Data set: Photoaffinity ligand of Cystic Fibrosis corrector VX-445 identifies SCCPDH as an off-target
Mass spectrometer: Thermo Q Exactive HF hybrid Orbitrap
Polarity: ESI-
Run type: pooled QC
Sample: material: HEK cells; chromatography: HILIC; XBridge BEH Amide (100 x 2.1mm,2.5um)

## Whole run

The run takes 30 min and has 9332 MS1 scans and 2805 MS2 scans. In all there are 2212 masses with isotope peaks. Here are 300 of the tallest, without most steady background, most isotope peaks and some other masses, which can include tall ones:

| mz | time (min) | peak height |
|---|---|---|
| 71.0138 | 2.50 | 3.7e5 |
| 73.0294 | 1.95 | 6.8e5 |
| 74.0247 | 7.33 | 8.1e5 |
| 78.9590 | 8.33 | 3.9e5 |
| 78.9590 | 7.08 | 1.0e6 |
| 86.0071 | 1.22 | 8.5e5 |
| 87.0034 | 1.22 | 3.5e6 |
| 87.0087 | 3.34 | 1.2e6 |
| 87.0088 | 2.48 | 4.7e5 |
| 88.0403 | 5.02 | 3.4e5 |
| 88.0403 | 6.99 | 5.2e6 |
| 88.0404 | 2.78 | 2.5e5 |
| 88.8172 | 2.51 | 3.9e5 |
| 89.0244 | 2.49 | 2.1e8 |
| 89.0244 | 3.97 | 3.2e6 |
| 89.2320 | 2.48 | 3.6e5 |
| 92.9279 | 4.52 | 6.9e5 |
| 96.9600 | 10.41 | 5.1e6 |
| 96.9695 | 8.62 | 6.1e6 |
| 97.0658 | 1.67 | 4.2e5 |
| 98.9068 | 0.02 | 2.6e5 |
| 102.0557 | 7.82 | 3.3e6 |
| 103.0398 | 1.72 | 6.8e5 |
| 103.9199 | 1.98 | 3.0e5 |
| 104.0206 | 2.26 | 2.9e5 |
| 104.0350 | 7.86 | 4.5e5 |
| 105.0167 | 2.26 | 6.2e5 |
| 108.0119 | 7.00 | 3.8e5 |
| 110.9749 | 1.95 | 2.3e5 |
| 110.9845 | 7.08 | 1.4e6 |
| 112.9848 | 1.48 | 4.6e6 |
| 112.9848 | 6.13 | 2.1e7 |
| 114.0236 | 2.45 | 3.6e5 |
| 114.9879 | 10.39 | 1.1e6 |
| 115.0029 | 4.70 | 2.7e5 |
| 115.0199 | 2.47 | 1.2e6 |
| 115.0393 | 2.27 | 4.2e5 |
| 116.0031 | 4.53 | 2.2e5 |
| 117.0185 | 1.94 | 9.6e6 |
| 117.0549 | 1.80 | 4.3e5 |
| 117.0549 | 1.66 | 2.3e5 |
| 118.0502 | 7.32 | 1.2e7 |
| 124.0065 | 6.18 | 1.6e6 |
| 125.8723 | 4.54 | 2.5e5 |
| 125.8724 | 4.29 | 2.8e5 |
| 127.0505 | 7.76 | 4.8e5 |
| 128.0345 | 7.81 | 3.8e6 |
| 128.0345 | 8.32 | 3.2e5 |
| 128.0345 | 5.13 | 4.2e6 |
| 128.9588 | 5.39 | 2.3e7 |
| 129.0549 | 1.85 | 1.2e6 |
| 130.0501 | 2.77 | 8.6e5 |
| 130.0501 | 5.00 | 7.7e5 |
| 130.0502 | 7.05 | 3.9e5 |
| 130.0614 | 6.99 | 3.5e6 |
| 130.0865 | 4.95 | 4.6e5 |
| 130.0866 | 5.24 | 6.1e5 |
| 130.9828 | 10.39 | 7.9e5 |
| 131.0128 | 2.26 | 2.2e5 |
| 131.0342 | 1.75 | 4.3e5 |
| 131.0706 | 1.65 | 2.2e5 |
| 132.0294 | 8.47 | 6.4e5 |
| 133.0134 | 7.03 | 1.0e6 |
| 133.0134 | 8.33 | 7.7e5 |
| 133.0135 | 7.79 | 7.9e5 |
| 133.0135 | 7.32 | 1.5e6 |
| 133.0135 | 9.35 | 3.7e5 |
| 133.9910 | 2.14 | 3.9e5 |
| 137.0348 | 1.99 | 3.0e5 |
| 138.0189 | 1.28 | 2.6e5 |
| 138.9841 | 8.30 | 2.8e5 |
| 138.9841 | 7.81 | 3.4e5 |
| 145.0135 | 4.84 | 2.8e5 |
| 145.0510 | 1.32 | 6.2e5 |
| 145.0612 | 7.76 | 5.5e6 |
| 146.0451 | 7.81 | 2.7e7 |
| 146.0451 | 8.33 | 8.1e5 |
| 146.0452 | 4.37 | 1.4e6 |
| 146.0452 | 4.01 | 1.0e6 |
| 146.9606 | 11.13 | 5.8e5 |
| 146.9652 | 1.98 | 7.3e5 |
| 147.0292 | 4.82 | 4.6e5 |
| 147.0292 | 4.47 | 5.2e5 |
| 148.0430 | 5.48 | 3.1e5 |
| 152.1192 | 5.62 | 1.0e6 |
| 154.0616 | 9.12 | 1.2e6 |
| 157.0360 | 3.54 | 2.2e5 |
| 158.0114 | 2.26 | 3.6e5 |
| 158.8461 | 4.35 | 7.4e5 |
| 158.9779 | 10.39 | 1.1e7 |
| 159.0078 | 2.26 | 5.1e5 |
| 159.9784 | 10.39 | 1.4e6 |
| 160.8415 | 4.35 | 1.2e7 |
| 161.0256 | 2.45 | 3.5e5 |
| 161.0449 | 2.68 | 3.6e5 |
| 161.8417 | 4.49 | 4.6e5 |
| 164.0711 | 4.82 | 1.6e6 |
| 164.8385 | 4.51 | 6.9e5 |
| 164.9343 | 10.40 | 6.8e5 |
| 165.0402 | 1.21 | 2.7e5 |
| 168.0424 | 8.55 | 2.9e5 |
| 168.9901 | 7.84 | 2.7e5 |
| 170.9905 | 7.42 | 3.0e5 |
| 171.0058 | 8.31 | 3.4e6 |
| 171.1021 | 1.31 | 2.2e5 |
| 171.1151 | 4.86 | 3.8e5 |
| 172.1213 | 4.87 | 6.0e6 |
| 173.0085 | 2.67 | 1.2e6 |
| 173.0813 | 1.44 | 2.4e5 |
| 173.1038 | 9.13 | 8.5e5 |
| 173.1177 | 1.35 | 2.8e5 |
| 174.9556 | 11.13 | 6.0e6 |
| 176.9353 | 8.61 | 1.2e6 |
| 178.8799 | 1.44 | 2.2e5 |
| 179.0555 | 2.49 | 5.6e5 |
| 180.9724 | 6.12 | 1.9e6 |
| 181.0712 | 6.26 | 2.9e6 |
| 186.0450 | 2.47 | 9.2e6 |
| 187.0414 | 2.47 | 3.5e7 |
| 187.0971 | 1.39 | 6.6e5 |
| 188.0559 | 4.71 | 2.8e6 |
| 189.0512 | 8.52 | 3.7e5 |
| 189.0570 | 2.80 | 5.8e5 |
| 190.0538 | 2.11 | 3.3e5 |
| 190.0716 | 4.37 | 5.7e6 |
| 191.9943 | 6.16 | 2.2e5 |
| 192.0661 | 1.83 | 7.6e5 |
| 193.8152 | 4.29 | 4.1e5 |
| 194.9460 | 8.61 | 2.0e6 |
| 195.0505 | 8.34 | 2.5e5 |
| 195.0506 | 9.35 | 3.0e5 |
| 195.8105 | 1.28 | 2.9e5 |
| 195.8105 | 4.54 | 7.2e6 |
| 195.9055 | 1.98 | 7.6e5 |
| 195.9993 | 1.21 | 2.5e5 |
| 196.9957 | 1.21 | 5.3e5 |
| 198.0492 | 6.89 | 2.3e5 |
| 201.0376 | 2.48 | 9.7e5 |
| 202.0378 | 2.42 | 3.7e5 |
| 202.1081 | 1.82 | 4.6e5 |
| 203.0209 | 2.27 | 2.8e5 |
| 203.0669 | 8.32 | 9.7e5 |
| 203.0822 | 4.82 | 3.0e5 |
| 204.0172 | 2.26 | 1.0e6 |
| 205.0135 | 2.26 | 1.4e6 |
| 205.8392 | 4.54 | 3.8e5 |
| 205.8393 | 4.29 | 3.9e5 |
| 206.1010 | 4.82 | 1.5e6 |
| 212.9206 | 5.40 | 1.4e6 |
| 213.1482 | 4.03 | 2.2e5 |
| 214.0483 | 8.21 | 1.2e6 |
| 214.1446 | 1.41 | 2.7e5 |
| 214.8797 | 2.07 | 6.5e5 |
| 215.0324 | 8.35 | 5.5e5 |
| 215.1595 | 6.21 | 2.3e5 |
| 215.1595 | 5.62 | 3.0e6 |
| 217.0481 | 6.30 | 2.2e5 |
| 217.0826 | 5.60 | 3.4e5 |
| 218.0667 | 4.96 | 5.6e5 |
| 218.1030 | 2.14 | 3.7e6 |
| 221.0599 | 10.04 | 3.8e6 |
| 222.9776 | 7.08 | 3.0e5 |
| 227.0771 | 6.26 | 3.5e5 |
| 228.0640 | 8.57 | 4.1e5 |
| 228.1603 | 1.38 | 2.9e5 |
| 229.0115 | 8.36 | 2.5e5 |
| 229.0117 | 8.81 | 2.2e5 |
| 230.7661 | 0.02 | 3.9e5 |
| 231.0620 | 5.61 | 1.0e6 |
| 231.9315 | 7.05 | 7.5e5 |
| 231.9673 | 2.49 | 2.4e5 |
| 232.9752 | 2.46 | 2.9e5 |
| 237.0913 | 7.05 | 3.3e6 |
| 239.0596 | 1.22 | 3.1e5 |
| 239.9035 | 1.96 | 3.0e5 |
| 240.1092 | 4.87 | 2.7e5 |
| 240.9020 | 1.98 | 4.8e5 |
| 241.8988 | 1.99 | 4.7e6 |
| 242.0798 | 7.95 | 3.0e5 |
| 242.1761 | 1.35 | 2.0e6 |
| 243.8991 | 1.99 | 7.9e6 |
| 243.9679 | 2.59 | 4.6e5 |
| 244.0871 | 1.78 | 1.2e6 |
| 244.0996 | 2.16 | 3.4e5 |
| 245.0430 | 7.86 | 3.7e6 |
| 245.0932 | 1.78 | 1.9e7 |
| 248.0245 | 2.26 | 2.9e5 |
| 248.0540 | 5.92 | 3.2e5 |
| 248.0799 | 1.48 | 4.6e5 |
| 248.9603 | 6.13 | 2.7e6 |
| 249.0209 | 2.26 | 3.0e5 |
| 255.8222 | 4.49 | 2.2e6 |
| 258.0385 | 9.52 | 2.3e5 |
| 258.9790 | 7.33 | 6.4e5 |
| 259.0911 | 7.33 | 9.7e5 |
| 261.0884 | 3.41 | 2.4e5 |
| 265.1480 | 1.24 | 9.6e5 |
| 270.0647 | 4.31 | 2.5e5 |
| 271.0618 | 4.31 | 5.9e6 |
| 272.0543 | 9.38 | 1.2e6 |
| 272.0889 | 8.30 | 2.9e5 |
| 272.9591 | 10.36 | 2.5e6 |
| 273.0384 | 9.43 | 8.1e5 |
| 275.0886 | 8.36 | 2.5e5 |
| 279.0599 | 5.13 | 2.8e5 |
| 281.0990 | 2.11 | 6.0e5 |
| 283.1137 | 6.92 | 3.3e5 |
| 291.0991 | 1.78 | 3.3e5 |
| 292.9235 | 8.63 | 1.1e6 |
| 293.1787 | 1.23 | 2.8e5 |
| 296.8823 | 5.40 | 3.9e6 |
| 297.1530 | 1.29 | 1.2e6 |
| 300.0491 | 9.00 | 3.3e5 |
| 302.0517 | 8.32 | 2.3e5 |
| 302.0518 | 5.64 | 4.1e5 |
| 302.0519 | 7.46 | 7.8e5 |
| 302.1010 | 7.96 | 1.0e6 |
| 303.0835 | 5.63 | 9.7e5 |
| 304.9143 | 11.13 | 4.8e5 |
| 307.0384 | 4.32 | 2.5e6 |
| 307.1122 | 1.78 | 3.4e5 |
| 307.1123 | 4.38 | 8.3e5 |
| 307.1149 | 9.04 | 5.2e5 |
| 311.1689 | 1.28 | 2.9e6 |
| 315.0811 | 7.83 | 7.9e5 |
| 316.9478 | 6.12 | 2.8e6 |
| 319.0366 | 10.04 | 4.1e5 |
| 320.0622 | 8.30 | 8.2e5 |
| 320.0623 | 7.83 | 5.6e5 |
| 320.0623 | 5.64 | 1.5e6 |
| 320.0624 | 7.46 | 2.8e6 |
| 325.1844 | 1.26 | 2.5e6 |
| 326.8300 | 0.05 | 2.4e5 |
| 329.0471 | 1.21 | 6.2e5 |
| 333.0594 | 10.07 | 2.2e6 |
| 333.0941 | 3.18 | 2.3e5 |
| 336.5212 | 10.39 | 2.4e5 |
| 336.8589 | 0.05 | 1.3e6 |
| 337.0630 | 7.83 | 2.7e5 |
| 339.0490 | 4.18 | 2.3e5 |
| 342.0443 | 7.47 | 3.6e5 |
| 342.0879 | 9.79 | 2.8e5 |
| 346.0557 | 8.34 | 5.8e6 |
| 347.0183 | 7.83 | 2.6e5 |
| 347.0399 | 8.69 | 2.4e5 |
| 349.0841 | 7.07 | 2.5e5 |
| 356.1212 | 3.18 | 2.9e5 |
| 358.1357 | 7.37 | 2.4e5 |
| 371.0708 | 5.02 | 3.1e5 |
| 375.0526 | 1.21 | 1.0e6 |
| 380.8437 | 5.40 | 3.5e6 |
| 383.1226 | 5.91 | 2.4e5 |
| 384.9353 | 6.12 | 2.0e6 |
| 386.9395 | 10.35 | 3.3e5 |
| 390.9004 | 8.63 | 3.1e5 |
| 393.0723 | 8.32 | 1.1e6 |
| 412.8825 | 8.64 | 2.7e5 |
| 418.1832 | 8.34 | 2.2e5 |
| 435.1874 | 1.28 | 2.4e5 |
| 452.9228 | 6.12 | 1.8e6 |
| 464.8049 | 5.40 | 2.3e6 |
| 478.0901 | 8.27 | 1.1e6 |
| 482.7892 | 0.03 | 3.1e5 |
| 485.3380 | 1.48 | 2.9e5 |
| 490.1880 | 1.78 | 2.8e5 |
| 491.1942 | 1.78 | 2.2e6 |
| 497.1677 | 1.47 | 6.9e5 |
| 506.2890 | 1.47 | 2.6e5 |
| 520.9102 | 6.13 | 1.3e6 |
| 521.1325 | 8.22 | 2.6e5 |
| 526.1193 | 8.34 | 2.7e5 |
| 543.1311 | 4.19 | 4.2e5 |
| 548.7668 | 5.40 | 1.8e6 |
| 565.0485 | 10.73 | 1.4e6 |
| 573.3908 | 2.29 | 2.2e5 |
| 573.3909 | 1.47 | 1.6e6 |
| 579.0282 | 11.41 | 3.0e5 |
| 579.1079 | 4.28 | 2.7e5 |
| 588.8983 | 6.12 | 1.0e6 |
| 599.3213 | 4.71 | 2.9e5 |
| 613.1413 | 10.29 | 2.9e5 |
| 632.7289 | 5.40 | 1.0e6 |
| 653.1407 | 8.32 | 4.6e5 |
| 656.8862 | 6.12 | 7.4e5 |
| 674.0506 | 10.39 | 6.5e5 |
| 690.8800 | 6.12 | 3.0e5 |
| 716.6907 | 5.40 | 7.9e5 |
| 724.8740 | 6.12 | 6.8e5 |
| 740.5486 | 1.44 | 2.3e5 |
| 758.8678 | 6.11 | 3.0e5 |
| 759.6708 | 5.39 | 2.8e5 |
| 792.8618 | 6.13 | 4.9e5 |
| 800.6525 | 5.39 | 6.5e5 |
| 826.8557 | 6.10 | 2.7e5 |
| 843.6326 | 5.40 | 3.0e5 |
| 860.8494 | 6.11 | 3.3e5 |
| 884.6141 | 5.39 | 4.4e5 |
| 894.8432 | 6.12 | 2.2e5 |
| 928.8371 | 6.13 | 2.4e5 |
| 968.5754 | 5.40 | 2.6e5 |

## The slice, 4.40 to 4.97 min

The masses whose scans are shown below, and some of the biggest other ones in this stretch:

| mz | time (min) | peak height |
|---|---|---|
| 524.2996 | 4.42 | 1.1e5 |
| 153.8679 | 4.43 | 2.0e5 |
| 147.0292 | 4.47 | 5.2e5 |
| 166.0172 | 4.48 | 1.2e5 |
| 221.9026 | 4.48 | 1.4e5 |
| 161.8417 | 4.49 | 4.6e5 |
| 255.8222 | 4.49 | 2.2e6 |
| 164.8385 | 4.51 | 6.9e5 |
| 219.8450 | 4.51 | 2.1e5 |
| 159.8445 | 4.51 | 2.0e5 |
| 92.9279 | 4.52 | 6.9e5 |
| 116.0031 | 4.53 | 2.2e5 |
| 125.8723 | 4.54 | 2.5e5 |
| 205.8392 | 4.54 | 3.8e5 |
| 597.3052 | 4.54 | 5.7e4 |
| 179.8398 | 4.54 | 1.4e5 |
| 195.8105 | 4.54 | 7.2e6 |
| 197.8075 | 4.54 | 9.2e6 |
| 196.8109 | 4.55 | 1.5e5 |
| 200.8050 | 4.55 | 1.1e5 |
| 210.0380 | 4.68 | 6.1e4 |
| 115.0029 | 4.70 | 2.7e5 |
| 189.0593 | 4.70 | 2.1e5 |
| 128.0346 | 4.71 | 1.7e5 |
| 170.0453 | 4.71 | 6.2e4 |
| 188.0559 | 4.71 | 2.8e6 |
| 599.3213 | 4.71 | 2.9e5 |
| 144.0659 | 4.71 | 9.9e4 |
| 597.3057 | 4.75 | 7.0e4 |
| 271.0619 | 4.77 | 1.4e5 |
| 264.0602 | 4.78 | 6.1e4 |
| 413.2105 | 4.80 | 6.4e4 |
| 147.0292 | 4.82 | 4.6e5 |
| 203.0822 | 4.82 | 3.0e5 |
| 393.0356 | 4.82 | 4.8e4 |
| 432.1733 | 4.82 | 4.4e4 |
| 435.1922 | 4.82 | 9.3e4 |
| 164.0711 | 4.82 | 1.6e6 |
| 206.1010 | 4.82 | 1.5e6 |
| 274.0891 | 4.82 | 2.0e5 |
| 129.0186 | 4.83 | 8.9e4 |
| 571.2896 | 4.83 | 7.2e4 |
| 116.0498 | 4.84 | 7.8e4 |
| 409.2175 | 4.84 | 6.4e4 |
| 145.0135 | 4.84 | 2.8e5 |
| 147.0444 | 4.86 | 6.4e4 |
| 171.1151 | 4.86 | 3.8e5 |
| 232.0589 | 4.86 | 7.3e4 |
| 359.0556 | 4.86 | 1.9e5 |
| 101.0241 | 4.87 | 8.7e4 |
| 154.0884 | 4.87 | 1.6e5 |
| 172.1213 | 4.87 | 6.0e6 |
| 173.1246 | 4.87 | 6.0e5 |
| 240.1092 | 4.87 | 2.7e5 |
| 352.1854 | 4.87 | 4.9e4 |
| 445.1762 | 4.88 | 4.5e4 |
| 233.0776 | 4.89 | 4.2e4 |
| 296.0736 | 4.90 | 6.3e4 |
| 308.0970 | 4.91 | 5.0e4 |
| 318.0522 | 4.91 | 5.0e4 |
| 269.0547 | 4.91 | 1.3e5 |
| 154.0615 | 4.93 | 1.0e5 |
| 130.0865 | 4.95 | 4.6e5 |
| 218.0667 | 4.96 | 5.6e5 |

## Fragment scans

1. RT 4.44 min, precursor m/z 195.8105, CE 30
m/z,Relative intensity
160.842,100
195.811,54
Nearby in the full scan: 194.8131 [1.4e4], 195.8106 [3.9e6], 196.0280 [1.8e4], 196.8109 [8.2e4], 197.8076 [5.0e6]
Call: Reads as inorganic or metal-containing ion. (p = 0.80)

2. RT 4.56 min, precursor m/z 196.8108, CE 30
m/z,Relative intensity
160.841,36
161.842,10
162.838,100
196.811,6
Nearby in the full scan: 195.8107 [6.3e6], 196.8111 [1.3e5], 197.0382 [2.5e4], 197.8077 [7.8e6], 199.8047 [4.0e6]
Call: Reads as inorganic or metal-containing ion. (p = 0.80)

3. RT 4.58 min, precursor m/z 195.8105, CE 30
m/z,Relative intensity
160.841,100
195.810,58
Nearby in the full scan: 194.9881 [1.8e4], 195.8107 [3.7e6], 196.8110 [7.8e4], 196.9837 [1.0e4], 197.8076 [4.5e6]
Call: Reads as inorganic or metal-containing ion. (p = 0.80)

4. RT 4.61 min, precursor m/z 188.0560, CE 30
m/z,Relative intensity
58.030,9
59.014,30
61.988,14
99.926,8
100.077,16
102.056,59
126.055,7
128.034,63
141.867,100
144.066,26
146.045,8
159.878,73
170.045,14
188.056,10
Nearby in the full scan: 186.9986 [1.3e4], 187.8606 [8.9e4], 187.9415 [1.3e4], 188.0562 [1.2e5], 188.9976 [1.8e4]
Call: Ion formula C7H10NO5-; adduct and structure open. (p = 0.92).
Fragment ions:
- m/z 58.030 C2H4NO-
- m/z 59.014 C2H3O2-
- m/z 100.077 C5H10NO-
- m/z 102.056 C4H8NO2-
- m/z 126.055 C6H8NO2-
- m/z 128.034 C5H6NO3-
- m/z 144.066 C6H10NO3-
- m/z 146.045 C5H8NO4-
- m/z 170.045 C7H8NO4-
- m/z 188.056 C7H10NO5- (precursor)

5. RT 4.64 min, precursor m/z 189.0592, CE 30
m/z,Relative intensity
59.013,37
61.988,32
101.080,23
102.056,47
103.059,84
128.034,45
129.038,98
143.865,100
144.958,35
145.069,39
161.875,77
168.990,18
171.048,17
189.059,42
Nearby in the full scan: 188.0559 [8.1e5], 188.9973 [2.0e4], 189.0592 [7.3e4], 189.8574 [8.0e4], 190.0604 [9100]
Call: Ion formula C7H10NO5-; adduct and structure open. What was isolated is the M+1 isotope of that ion.

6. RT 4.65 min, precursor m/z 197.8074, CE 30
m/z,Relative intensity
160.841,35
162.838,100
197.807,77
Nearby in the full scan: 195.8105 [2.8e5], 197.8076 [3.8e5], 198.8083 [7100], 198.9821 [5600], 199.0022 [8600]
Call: Reads as inorganic or metal-containing ion. (p = 0.65)

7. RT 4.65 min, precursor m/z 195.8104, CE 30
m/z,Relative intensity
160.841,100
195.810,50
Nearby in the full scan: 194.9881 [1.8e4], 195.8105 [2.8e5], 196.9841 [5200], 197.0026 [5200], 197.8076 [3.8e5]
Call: Reads as inorganic or metal-containing ion. (p = 0.65)

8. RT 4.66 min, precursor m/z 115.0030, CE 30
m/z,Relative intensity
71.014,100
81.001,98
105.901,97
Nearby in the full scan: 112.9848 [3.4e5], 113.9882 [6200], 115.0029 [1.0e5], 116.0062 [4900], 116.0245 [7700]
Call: C4H3O4-; most likely C4H4O4 as [M-H]-. No structure assigned. Much of the strong signal is not assigned to this ion.

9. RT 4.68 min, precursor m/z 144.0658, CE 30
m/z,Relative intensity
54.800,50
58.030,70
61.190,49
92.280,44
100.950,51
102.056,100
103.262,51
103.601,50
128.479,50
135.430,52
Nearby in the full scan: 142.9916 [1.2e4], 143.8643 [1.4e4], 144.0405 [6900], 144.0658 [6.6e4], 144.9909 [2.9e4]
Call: Ion formula probably C6H10NO3-. Possibly formed in the source. Much of the strong signal is not assigned to this ion.

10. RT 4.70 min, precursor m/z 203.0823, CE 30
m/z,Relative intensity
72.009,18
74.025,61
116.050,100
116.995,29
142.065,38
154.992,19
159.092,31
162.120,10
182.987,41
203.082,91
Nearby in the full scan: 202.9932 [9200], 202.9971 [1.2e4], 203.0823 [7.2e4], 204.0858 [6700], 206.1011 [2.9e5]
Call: Tentatively Tryptophan, NC(Cc1c[nH]c2ccccc12)C(=O)O (C11H12N2O2, [M-H]-). (p = 0.58).
Ranked candidates for C11H12N2O2 [M-H]-:
- 0.58 Tryptophan, NC(Cc1c[nH]c2ccccc12)C(=O)O
- 0.42 not listed
Fragment ions:
- m/z 72.009 C2H2NO2-
- m/z 74.025 C2H4NO2-
- m/z 116.050 C8H6N-
- m/z 142.065 C10H8N-
- m/z 159.092 C10H11N2-
- m/z 203.082 C11H11N2O2- (precursor)

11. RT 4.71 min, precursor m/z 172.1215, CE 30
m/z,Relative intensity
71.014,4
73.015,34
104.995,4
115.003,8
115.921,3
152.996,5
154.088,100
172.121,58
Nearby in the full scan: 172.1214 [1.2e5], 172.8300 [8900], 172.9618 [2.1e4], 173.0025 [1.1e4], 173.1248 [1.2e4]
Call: No confident match or formula.

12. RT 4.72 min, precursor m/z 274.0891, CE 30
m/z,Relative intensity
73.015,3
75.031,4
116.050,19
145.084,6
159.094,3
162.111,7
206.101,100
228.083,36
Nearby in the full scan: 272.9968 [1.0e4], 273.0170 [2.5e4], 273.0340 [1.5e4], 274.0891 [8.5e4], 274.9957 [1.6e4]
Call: Neutral losses: CH2O2 to 228.083. Candidate ion formulas, none certain: C15H16NO2S- 0.33.

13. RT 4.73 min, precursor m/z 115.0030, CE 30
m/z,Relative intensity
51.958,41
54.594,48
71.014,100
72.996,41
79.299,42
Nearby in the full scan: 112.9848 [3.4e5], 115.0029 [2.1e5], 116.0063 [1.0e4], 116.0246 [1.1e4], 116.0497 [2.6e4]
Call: C4H3O4-; most likely C4H4O4 as [M-H]-. No structure assigned. Much of the strong signal is not assigned to this ion.

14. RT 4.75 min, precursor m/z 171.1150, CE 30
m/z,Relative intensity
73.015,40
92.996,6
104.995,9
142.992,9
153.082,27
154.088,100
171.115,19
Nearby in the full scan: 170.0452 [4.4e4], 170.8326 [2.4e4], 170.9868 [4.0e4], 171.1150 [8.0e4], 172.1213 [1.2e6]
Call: Neutral losses: NH3 to 154.088. The spectrum may be mixed.

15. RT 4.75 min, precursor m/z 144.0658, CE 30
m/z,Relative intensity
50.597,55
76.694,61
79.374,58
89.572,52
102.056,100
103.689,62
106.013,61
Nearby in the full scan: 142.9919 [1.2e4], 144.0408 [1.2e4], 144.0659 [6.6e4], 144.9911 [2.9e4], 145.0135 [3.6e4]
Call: Ion formula C6H10NO3-; adduct and structure open. A better scan would help confirm this. Much of the strong signal is not assigned to this ion.

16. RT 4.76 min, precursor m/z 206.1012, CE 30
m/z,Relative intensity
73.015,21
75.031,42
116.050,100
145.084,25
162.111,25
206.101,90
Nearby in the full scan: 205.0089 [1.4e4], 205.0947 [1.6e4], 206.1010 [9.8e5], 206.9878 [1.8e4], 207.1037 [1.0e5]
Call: Neutral losses: CO2 to 162.111. Candidate ion formulas, none certain: C8H16NO5- 0.26.

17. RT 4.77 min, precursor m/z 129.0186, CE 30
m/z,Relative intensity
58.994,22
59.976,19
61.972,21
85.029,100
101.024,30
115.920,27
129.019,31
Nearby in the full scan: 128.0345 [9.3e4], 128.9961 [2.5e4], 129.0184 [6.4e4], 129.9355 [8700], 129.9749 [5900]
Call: C5H5O4-; most likely C5H6O4 as [M-H]-. No structure assigned. (p = 0.76).
Fragment ions:
- m/z 85.029 C4H5O2-
- m/z 101.024 C4H5O3-
- m/z 129.019 C5H5O4- (precursor)

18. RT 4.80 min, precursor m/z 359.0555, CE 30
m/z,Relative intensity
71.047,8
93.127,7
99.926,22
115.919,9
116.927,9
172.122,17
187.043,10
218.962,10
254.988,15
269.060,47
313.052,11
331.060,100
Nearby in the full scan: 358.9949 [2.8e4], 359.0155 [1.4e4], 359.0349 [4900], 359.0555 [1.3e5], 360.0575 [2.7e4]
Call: Neutral losses: CO to 331.060, CH2O2 to 313.052.

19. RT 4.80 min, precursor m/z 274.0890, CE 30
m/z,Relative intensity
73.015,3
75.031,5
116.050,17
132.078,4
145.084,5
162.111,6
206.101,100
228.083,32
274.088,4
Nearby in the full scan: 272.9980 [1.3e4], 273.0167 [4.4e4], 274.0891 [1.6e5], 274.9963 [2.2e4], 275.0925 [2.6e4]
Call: Neutral losses: CH2O2 to 228.083. Candidate ion formulas, none certain: C15H16NO2S- 0.33.

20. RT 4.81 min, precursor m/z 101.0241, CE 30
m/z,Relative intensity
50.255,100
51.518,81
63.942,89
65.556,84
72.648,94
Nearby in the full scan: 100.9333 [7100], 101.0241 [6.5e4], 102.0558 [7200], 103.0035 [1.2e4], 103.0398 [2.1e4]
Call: Ion formula probably C4H5O3-. This ion alone may not settle the call. Much of the strong signal is not assigned to this ion.

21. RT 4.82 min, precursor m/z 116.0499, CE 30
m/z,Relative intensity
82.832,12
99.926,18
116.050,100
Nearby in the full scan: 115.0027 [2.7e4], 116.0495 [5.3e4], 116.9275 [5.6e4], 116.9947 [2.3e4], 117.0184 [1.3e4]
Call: Appears at about the same time as scan 10, whose fragments include this mass, so it may be a piece formed before the scan. From this scan alone: Ion formula C8H6N-; adduct and structure open. Possibly formed in the source.

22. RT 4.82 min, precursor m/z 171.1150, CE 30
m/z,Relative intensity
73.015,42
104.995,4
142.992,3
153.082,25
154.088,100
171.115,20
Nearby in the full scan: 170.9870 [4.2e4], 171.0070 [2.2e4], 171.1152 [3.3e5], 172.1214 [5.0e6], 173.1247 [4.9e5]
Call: Neutral losses: NH3 to 154.088. Candidate ion formulas, none certain: C8H15N2O2- 0.89. The first would be C8H16N2O2 as [M-H]-.

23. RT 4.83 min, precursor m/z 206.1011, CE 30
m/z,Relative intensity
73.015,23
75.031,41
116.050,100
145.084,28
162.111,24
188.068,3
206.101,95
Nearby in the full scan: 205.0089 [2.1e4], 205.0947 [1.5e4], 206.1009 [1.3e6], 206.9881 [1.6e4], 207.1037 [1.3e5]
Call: Neutral losses: CO2 to 162.111. Candidate ion formulas, none certain: C8H16NO5- 0.26.

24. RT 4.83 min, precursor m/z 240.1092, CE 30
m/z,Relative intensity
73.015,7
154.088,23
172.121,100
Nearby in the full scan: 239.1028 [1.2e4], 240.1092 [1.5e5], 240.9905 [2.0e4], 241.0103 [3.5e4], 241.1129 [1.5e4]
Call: Unassigned.

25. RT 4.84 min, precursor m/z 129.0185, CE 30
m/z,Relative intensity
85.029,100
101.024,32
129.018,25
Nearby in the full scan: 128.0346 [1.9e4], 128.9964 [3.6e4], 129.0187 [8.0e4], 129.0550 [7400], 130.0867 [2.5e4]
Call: Ion formula probably C5H5O4-. (p = 0.72).
Fragment ions:
- m/z 85.029 C4H5O2-
- m/z 101.024 C4H5O3-
- m/z 129.018 C5H5O4- (precursor)

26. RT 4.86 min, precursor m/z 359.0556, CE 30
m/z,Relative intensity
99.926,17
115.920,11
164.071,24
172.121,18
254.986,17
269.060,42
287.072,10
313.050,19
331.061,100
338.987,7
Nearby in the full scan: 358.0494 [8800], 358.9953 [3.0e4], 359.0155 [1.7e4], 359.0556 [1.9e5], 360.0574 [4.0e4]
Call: Neutral losses: CO to 331.061, CH2O2 to 313.050. Candidate ion formulas, none certain: C15H17Cl2N2O4- 0.10.

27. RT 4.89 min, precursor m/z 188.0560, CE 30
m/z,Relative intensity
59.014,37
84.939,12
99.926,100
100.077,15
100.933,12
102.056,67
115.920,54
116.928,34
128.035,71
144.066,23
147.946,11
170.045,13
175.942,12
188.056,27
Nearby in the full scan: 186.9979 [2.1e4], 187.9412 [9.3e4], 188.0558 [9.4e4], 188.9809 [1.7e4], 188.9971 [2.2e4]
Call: Ion formula C7H10NO5-; adduct and structure open. The spectrum may be mixed.

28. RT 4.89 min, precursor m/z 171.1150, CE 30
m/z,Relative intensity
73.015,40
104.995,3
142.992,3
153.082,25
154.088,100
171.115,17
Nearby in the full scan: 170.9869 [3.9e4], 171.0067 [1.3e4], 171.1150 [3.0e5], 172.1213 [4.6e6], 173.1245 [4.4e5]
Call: Neutral losses: NH3 to 154.088.

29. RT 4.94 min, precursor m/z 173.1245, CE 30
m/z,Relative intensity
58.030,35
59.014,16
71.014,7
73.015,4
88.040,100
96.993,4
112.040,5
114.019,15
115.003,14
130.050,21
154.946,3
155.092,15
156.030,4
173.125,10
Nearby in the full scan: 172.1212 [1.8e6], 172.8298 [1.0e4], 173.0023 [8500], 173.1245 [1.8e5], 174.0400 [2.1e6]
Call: Unknown.

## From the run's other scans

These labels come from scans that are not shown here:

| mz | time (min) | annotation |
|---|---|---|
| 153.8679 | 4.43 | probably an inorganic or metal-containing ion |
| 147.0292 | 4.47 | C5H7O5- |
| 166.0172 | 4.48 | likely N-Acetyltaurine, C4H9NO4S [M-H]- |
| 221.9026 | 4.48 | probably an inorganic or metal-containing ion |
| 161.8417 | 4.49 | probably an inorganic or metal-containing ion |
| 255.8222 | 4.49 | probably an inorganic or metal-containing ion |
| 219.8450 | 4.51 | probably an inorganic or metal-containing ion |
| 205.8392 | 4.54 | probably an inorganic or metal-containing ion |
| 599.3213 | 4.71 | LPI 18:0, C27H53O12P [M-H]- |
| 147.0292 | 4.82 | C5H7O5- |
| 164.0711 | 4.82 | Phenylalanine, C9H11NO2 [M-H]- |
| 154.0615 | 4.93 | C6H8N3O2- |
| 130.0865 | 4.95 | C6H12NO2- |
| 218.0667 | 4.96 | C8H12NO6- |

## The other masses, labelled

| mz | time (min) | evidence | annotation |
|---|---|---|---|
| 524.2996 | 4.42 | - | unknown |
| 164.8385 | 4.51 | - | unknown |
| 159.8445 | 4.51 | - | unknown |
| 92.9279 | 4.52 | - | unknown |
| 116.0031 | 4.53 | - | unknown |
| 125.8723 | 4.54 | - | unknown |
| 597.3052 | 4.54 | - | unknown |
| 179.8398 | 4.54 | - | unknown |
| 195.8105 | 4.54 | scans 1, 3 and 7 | probably an inorganic or metal-containing ion |
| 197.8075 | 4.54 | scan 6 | probably an inorganic or metal-containing ion |
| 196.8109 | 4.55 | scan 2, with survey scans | probably an isotope peak of 195.8105 |
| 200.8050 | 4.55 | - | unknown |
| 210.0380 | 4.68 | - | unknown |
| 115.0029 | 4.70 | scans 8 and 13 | probably C4H4O4 [M-H]- (the spectrum may be mixed) |
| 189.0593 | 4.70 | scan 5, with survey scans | probably an isotope peak of 188.0559 |
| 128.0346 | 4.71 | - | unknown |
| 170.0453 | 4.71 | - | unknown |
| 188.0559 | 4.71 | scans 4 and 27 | C7H10NO5- |
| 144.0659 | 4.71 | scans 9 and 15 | tentatively C6H10NO3- (the spectrum may be mixed) |
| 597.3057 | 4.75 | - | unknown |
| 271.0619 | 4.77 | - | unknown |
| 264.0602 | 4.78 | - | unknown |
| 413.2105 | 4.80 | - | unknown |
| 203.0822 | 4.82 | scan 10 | tentatively Tryptophan, C11H12N2O2 [M-H]- |
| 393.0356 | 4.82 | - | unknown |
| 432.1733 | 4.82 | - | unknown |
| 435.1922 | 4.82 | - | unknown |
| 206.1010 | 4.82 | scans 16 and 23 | unknown |
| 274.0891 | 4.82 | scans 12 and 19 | unknown |
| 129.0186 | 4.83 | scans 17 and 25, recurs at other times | probably C5H6O4 [M-H]- (perhaps background, or a peak's tail) |
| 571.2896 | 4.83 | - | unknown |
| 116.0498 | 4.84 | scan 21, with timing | C8H6N-, probably an in-source fragment of the molecule that gives 203.0822 (tentatively Tryptophan) |
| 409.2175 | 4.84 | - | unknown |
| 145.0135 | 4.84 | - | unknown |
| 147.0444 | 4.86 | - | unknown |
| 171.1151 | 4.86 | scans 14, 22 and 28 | unknown |
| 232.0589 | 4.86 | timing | probably [M-H+HCOONa]- of the molecule that gives 164.0711 (Phenylalanine) |
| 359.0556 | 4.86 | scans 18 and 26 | unknown |
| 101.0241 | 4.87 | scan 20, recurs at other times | tentatively C4H5O3- (the spectrum may be mixed) (perhaps background, or a peak's tail) |
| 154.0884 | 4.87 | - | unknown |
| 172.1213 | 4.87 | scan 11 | unknown |
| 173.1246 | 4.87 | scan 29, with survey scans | probably an isotope peak of 172.1213 |
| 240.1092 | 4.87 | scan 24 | unknown |
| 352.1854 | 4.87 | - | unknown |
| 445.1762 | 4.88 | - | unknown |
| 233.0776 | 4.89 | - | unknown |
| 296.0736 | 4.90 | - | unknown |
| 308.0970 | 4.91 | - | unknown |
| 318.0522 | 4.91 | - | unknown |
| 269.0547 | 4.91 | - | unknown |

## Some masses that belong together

- At 4.82 min, 2 masses probably come from one molecule, tentatively Tryptophan (C11H12N2O2): 203.0822 [M-H]- and 116.0498 fragment.
- At 4.82 min, 2 masses probably come from one molecule, Phenylalanine (C9H11NO2): 164.0711 [M-H]- and 232.0589 [M-H+HCOONa]-.